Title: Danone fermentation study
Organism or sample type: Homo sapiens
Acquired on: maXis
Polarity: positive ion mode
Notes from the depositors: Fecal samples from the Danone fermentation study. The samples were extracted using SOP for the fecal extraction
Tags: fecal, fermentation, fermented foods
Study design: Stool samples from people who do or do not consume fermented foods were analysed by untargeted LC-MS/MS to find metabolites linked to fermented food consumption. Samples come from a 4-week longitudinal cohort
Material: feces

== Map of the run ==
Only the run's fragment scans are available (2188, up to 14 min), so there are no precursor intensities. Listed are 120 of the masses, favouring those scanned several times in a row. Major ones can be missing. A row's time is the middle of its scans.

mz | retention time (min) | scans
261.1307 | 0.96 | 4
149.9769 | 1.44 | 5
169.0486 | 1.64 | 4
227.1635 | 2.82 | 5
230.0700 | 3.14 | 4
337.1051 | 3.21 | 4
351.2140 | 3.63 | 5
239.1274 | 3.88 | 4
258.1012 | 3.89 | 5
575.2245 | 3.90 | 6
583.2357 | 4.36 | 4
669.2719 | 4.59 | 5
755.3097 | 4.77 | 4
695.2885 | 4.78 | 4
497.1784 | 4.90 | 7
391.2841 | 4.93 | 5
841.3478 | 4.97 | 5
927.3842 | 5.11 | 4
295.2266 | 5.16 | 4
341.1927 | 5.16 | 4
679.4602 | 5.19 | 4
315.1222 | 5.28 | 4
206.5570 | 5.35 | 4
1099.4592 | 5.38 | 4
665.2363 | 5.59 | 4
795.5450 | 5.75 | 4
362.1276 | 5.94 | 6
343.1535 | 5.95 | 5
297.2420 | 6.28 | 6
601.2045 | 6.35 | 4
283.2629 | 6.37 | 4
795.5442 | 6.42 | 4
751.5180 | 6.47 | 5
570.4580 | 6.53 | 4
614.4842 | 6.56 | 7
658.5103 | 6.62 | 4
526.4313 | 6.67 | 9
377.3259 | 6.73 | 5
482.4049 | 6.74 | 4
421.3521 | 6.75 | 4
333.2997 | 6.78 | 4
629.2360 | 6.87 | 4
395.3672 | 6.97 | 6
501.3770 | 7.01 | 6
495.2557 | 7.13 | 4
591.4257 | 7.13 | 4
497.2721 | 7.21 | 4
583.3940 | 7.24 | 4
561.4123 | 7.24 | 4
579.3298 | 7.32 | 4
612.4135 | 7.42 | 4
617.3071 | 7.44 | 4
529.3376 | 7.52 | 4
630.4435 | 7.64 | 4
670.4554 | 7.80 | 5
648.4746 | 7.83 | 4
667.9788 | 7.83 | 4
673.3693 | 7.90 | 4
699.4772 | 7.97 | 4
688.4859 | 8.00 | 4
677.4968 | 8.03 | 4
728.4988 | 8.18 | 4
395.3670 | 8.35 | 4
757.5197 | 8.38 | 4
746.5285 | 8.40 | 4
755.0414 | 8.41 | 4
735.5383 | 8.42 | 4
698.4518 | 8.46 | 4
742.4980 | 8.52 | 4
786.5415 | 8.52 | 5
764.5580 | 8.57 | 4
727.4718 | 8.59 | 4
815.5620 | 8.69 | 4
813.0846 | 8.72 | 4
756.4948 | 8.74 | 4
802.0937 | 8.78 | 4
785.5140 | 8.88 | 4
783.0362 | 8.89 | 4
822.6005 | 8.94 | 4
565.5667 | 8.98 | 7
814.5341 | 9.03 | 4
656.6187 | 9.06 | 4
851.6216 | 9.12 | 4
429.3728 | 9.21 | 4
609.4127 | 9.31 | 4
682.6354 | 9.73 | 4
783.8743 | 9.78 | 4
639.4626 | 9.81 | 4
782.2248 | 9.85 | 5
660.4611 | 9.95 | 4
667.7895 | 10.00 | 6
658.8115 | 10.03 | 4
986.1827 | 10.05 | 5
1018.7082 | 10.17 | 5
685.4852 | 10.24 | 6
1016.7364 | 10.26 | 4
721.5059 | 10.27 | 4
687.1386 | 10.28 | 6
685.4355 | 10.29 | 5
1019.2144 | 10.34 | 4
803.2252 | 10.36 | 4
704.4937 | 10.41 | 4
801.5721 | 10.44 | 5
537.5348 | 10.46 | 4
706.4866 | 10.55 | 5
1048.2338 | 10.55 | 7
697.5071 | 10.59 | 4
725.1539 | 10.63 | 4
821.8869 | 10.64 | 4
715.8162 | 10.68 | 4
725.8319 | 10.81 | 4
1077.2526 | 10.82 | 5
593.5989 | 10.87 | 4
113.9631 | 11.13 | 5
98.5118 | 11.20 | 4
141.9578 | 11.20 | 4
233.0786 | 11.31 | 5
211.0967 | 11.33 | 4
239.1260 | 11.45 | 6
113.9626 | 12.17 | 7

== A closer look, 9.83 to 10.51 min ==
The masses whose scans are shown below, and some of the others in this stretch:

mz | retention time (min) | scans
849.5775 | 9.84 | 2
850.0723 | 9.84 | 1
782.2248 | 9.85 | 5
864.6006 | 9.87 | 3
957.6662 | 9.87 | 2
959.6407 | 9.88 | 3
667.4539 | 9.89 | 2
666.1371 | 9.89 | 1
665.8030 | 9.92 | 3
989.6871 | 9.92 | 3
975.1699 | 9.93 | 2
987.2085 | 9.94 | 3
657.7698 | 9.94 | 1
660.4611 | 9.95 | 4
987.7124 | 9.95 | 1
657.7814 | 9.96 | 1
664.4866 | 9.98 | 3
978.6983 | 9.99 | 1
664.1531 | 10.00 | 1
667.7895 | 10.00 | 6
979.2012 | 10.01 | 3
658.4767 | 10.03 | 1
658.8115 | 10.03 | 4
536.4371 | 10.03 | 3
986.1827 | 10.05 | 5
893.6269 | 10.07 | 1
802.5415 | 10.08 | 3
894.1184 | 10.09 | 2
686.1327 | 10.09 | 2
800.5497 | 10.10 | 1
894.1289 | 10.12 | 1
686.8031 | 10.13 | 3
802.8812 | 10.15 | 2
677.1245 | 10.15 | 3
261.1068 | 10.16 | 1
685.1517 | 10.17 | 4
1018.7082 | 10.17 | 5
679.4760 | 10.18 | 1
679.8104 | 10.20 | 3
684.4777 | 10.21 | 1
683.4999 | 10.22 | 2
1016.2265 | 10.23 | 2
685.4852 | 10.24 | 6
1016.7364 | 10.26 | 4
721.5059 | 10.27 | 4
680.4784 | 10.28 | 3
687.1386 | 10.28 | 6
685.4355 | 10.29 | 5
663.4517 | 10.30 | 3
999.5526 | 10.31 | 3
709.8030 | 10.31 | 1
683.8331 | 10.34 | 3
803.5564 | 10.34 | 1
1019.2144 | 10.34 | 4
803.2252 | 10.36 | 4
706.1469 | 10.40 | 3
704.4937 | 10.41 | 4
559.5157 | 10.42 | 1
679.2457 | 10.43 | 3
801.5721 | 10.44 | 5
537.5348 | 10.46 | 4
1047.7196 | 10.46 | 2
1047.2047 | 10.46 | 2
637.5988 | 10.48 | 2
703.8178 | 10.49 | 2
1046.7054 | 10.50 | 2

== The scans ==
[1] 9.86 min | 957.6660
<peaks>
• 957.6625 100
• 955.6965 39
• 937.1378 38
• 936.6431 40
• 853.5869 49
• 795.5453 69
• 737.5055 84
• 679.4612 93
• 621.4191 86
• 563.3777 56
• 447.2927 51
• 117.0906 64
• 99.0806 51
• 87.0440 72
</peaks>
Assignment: Fragments with one fitting formula: 99.0806 C6H11O+, 87.0440 C4H7O2+.

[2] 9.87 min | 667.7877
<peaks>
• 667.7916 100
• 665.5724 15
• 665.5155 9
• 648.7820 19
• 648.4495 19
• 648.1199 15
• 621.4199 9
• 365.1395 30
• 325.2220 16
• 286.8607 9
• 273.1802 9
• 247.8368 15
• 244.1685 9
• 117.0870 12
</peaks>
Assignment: Likely inorganic or metal-containing ion. A better scan would help confirm this. Confidence 0.65.

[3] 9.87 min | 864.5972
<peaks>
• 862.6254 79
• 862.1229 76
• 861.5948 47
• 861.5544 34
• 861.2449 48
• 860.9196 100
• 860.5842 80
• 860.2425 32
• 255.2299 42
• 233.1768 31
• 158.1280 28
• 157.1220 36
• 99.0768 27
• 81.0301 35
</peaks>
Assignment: Fragments with one fitting formula: 158.1280 C7H16N3O+.

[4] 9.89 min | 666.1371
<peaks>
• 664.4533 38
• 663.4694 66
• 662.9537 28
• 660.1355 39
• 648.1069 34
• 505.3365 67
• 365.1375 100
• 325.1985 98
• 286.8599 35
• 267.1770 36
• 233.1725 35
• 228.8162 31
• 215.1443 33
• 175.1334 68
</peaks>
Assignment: Likely inorganic or metal-containing ion. A better scan would help confirm this. Confidence 0.58.

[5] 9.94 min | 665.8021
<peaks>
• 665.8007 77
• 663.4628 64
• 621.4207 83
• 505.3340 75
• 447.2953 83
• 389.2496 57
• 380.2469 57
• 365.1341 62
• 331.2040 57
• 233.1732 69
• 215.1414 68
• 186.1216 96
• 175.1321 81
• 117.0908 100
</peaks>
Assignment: Likely inorganic or metal-containing ion. A better scan would help confirm this. Confidence 0.78.

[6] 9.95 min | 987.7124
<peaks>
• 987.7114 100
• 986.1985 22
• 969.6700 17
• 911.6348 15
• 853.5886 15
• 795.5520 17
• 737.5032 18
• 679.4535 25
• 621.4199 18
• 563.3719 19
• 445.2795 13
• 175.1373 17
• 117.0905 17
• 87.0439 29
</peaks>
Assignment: Fragments with one fitting formula: 87.0439 C4H7O2+.

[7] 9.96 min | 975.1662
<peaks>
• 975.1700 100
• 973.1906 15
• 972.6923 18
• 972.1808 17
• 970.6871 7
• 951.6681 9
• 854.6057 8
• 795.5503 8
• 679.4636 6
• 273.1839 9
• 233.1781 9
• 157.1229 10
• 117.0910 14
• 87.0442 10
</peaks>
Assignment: Fragments with one fitting formula: 157.1229 C9H17O2+, 117.0910 C6H13O2+, 87.0442 C4H7O2+.

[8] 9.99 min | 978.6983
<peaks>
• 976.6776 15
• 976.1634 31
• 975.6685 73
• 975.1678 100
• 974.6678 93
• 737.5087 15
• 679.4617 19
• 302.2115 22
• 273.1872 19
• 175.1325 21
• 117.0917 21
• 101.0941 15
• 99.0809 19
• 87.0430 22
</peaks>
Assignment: Fragments with one fitting formula: 117.0917 C6H13O2+, 99.0809 C6H11O+, 87.0430 C4H7O2+.

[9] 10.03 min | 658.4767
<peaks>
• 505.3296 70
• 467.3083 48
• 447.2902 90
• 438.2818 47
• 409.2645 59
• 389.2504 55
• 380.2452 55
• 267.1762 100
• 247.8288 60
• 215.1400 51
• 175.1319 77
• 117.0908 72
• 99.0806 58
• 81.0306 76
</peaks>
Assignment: Fragments with one fitting formula: 99.0806 C6H11O+.

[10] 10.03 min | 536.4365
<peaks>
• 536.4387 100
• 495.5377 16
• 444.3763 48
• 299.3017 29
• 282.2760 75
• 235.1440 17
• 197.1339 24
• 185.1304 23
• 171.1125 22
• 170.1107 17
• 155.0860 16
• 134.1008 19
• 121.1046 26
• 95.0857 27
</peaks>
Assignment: Fragments with one fitting formula: 155.0860 C12H11+, 95.0857 C7H11+.

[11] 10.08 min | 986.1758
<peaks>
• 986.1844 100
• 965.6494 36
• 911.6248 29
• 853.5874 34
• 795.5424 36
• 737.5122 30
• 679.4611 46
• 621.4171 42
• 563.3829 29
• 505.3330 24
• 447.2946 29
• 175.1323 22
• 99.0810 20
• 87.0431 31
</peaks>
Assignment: Fragments with one fitting formula: 99.0810 C6H11O+, 87.0431 C4H7O2+.

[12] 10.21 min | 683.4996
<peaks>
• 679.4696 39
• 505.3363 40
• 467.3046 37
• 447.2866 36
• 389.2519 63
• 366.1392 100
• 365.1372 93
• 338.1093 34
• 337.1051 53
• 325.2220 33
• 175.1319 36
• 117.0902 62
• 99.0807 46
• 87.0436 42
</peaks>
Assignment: Fragments with one fitting formula: 99.0807 C6H11O+, 87.0436 C4H7O2+.

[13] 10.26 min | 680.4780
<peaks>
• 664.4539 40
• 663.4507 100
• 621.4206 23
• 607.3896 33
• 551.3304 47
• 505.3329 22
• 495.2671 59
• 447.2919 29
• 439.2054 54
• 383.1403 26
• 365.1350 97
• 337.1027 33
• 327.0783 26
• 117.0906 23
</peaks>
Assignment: Tentative composition C42H67NO4P+. A better scan would help confirm this.

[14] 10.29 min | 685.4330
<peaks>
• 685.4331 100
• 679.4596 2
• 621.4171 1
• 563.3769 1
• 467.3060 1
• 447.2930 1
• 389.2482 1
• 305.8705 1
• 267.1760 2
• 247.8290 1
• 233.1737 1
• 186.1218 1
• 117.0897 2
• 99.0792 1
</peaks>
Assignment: Tentative composition C42H63NaO4P+. Another ion of the same compound would help confirm this.

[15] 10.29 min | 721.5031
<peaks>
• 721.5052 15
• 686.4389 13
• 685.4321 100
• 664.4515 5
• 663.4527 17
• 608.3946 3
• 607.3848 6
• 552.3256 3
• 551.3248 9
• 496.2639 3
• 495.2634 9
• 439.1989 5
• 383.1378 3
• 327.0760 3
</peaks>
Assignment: Tentative composition C44H70N2O4P+. Another ion of the same compound would help confirm this. Much of the strong signal is not assigned to this ion.

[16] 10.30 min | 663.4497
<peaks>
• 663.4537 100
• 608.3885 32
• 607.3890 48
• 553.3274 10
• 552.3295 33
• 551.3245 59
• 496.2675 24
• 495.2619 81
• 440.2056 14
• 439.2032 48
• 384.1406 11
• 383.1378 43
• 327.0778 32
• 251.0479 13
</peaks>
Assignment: Ion formula C42H64O4P+; adduct and structure open.

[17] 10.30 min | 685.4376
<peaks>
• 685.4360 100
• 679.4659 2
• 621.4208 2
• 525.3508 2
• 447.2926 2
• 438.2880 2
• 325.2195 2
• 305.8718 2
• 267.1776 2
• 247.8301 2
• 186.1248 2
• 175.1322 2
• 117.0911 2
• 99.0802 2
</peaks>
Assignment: Tentative composition C42H63NaO4P+. Another ion of the same compound would help confirm this.

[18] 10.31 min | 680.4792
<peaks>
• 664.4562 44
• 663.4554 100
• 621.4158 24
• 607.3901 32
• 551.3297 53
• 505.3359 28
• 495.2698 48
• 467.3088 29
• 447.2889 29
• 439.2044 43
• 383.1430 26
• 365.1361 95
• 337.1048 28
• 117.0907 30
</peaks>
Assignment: [M+NH4]+ of C42H63O4P, probably Tris(2,4-di-tert-butylphenyl)phosphate, CC(C)(C)c1ccc(OP(=O)(Oc2ccc(C(C)(C)C)cc2C(C)(C)C)Oc2ccc(C(C)(C)C)cc2C(C)(C)C)c(C(C)(C)C)c1.

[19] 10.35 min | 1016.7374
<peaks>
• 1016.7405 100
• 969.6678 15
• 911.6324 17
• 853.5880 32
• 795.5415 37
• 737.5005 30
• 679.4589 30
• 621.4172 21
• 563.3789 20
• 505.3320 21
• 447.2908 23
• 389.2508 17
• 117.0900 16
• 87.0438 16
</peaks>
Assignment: Fragments with one fitting formula: 87.0438 C4H7O2+.

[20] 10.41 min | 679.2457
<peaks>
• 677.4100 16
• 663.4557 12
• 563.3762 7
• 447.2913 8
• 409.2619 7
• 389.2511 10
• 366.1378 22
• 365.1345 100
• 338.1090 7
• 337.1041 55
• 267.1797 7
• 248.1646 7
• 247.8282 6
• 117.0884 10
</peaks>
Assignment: Tentative composition C35H35N8O5S+. Confidence 0.68.
Possible structures for C35H34N8O5S [M+H]+ (probability): [C-]#[N+]C(=Cc1cc2c(s1)-c1ccc(N(C)CCOC(=O)NCc3ccc(COc4nc(N)nc5nc[nH]c45)cc3)cc1C2(C)C)C(=O)OC, p=0.21; COC(=O)C(C#N)=Cc1cc2c(s1)-c1ccc(N(C)CCOC(=O)NCc3ccc(COc4nc(N)nc5nc[nH]c45)cc3)cc1C2(C)C, p=0.12; something else, p=0.67

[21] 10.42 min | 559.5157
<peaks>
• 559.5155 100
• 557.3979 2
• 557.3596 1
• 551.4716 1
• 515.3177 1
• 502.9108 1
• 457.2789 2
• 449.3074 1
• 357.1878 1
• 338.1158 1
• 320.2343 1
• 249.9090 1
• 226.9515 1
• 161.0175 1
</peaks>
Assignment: Ion formula C34H68N2NaO2+; adduct and structure open. Another ion of the same compound would help confirm this.

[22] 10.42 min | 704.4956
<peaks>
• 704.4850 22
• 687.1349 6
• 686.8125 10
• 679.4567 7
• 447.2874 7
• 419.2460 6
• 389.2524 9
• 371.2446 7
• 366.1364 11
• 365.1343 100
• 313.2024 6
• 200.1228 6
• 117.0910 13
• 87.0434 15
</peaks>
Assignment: Fragments with one fitting formula: 117.0910 C6H13O2+, 87.0434 C4H7O2+.

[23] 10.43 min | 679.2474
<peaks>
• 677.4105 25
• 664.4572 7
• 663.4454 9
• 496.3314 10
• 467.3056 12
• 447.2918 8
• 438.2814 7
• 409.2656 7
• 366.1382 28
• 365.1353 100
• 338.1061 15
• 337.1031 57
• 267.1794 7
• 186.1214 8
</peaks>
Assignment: Tentative composition C35H35N8O5S+. A better scan would help confirm this. Confidence 0.67.
Possible structures for C35H34N8O5S [M+H]+ (probability): [C-]#[N+]C(=Cc1cc2c(s1)-c1ccc(N(C)CCOC(=O)NCc3ccc(COc4nc(N)nc5nc[nH]c45)cc3)cc1C2(C)C)C(=O)OC, p=0.13; COC(=O)C(C#N)=Cc1cc2c(s1)-c1ccc(N(C)CCOC(=O)NCc3ccc(COc4nc(N)nc5nc[nH]c45)cc3)cc1C2(C)C, p=0.08; something else, p=0.79

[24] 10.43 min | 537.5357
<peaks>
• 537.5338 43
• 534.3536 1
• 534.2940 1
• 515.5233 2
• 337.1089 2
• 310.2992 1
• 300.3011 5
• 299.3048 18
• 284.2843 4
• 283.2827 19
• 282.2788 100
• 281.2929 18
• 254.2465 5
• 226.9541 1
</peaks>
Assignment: [M+H]+ of C34H68N2O2; a weak lead is N-[2-(hexadecanoylamino)ethyl]hexadecanamide, CCCCCCCCCCCCCCCC(=O)NCCNC(=O)CCCCCCCCCCCCCCC or something close to it. A better scan would help confirm this. Confidence 0.70.
Annotated peaks: 254.2465: C16H32NO+; 282.2788: C18H36NO+; 299.3048: C18H39N2O+; 537.5338: C34H69N2O2+ (precursor)

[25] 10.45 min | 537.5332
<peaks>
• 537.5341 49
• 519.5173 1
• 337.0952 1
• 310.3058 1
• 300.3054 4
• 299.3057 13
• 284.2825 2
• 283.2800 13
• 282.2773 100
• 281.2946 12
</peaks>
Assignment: [M+H]+ of C34H68N2O2; a weak lead is N-[2-(hexadecanoylamino)ethyl]hexadecanamide, CCCCCCCCCCCCCCCC(=O)NCCNC(=O)CCCCCCCCCCCCCCC or something close to it. Confidence 0.68. Class: Fatty Acyls.
Annotated peaks: 281.2946: C18H37N2+; 282.2773: C18H36NO+; 299.3057: C18H39N2O+; 537.5341: C34H69N2O2+ (precursor)

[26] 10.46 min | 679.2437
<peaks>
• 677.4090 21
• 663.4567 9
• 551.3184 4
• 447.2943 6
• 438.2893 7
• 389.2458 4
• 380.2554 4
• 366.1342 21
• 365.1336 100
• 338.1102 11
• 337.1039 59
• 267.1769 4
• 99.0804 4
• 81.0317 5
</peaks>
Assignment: Tentative composition C35H35N8O5S+. A better scan would help confirm this. Confidence 0.72.
Annotated peaks: 99.0804: C6H11O+
Possible structures for C35H34N8O5S [M+H]+ (probability): [C-]#[N+]C(=Cc1cc2c(s1)-c1ccc(N(C)CCOC(=O)NCc3ccc(COc4nc(N)nc5nc[nH]c45)cc3)cc1C2(C)C)C(=O)OC, p=0.13; COC(=O)C(C#N)=Cc1cc2c(s1)-c1ccc(N(C)CCOC(=O)NCc3ccc(COc4nc(N)nc5nc[nH]c45)cc3)cc1C2(C)C, p=0.08; something else, p=0.79

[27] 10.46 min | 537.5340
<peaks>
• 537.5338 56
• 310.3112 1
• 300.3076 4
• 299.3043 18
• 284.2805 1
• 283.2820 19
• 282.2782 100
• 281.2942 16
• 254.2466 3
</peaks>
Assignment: [M+H]+ of C34H68N2O2; a weak lead is N-[2-(hexadecanoylamino)ethyl]hexadecanamide, CCCCCCCCCCCCCCCC(=O)NCCNC(=O)CCCCCCCCCCCCCCC or something close to it. Confidence 0.68. Class: Fatty Acyls.
Annotated peaks: 281.2942: C18H37N2+; 282.2782: C18H36NO+; 299.3043: C18H39N2O+; 537.5338: C34H69N2O2+ (precursor)

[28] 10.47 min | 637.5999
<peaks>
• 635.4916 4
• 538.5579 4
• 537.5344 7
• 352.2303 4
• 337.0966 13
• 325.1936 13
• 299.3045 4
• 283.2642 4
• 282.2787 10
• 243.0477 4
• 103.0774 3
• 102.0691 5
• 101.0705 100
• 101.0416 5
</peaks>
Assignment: Likely inorganic or metal-containing ion. A better scan would help confirm this. Confidence 0.78.

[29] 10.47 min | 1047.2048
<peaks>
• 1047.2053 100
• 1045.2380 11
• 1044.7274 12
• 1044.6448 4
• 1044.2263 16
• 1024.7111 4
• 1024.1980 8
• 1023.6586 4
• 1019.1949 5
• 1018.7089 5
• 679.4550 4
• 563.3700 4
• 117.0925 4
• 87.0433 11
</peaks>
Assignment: Fragments with one fitting formula: 87.0433 C4H7O2+.

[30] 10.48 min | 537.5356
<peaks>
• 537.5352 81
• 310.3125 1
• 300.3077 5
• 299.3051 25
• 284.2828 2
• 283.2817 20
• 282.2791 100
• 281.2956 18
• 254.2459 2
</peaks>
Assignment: [M+H]+ of C34H68N2O2; a weak lead is N-[2-(hexadecanoylamino)ethyl]hexadecanamide, CCCCCCCCCCCCCCCC(=O)NCCNC(=O)CCCCCCCCCCCCCCC or something close to it. Confidence 0.68.
Annotated peaks: 281.2956: C18H37N2+; 282.2791: C18H36NO+; 299.3051: C18H39N2O+; 537.5352: C34H69N2O2+ (precursor)

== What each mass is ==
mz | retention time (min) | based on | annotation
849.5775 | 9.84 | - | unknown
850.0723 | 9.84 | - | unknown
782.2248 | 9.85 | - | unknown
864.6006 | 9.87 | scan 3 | unknown
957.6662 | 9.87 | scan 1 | unknown
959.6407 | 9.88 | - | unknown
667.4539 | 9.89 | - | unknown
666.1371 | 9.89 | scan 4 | probably an inorganic or metal-containing ion
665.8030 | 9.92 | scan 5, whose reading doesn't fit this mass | unknown
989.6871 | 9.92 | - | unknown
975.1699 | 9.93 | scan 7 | unknown
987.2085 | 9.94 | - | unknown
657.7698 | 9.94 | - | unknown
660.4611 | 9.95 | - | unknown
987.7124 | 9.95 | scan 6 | unknown
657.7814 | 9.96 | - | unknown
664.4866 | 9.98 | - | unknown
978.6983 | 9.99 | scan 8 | unknown
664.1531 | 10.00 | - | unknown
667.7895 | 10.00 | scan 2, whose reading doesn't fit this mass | unknown
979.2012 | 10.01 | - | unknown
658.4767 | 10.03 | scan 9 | unknown
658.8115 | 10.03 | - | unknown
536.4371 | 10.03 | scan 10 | unknown
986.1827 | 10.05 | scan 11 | unknown
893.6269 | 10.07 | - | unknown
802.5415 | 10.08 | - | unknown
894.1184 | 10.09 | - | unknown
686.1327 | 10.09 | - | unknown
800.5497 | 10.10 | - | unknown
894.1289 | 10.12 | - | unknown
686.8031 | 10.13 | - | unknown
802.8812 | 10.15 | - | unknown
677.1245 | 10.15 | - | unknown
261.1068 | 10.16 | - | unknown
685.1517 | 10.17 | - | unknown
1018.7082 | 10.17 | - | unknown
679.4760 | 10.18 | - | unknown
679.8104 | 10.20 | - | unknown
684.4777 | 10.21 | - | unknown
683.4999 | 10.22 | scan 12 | unknown
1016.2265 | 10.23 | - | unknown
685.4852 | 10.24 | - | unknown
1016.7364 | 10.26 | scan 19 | unknown
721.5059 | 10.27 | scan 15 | tentatively C44H70N2O4P+ (the spectrum may be mixed)
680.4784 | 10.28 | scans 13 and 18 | likely Tris(2,4-di-tert-butylphenyl)phosphate, C42H63O4P [M+NH4]+, usually a lab contaminant
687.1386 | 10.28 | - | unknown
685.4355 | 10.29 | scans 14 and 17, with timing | probably [M+Na]+ of the molecule that gives 680.4784 (likely Tris(2,4-di-tert-butylphenyl)phosphate), usually a lab contaminant
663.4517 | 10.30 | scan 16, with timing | probably [M+H]+ of the molecule that gives 680.4784 (likely Tris(2,4-di-tert-butylphenyl)phosphate), usually a lab contaminant
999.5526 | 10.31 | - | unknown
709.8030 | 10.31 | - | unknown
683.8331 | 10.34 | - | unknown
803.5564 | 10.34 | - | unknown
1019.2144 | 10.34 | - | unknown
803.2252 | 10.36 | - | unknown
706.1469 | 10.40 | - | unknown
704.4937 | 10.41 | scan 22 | unknown
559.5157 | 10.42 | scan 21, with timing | probably [M+Na]+ of the molecule that gives 537.5348 (tentatively N-[2-(hexadecanoylamino)ethyl]hexadecanamide or an isomer), usually a lab contaminant
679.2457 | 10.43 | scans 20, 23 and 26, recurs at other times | tentatively C35H35N8O5S+ (perhaps background, or a peak's tail)
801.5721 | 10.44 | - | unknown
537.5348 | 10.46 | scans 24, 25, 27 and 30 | tentatively N-[2-(hexadecanoylamino)ethyl]hexadecanamide or an isomer, C34H68N2O2 [M+H]+, usually a lab contaminant
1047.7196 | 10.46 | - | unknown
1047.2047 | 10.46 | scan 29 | unknown
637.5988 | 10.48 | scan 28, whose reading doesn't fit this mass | unknown
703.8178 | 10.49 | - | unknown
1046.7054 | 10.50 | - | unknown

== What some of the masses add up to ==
- At 10.28 min, 3 masses probably come from one molecule, likely Tris(2,4-di-tert-butylphenyl)phosphate (C42H63O4P), usually a lab contaminant: 680.4784 [M+NH4]+, 663.4517 [M+H]+ and 685.4355 [M+Na]+.
- At 10.46 min, 2 masses probably come from one molecule, tentatively N-[2-(hexadecanoylamino)ethyl]hexadecanamide or an isomer (C34H68N2O2), usually a lab contaminant: 537.5348 [M+H]+ and 559.5157 [M+Na]+.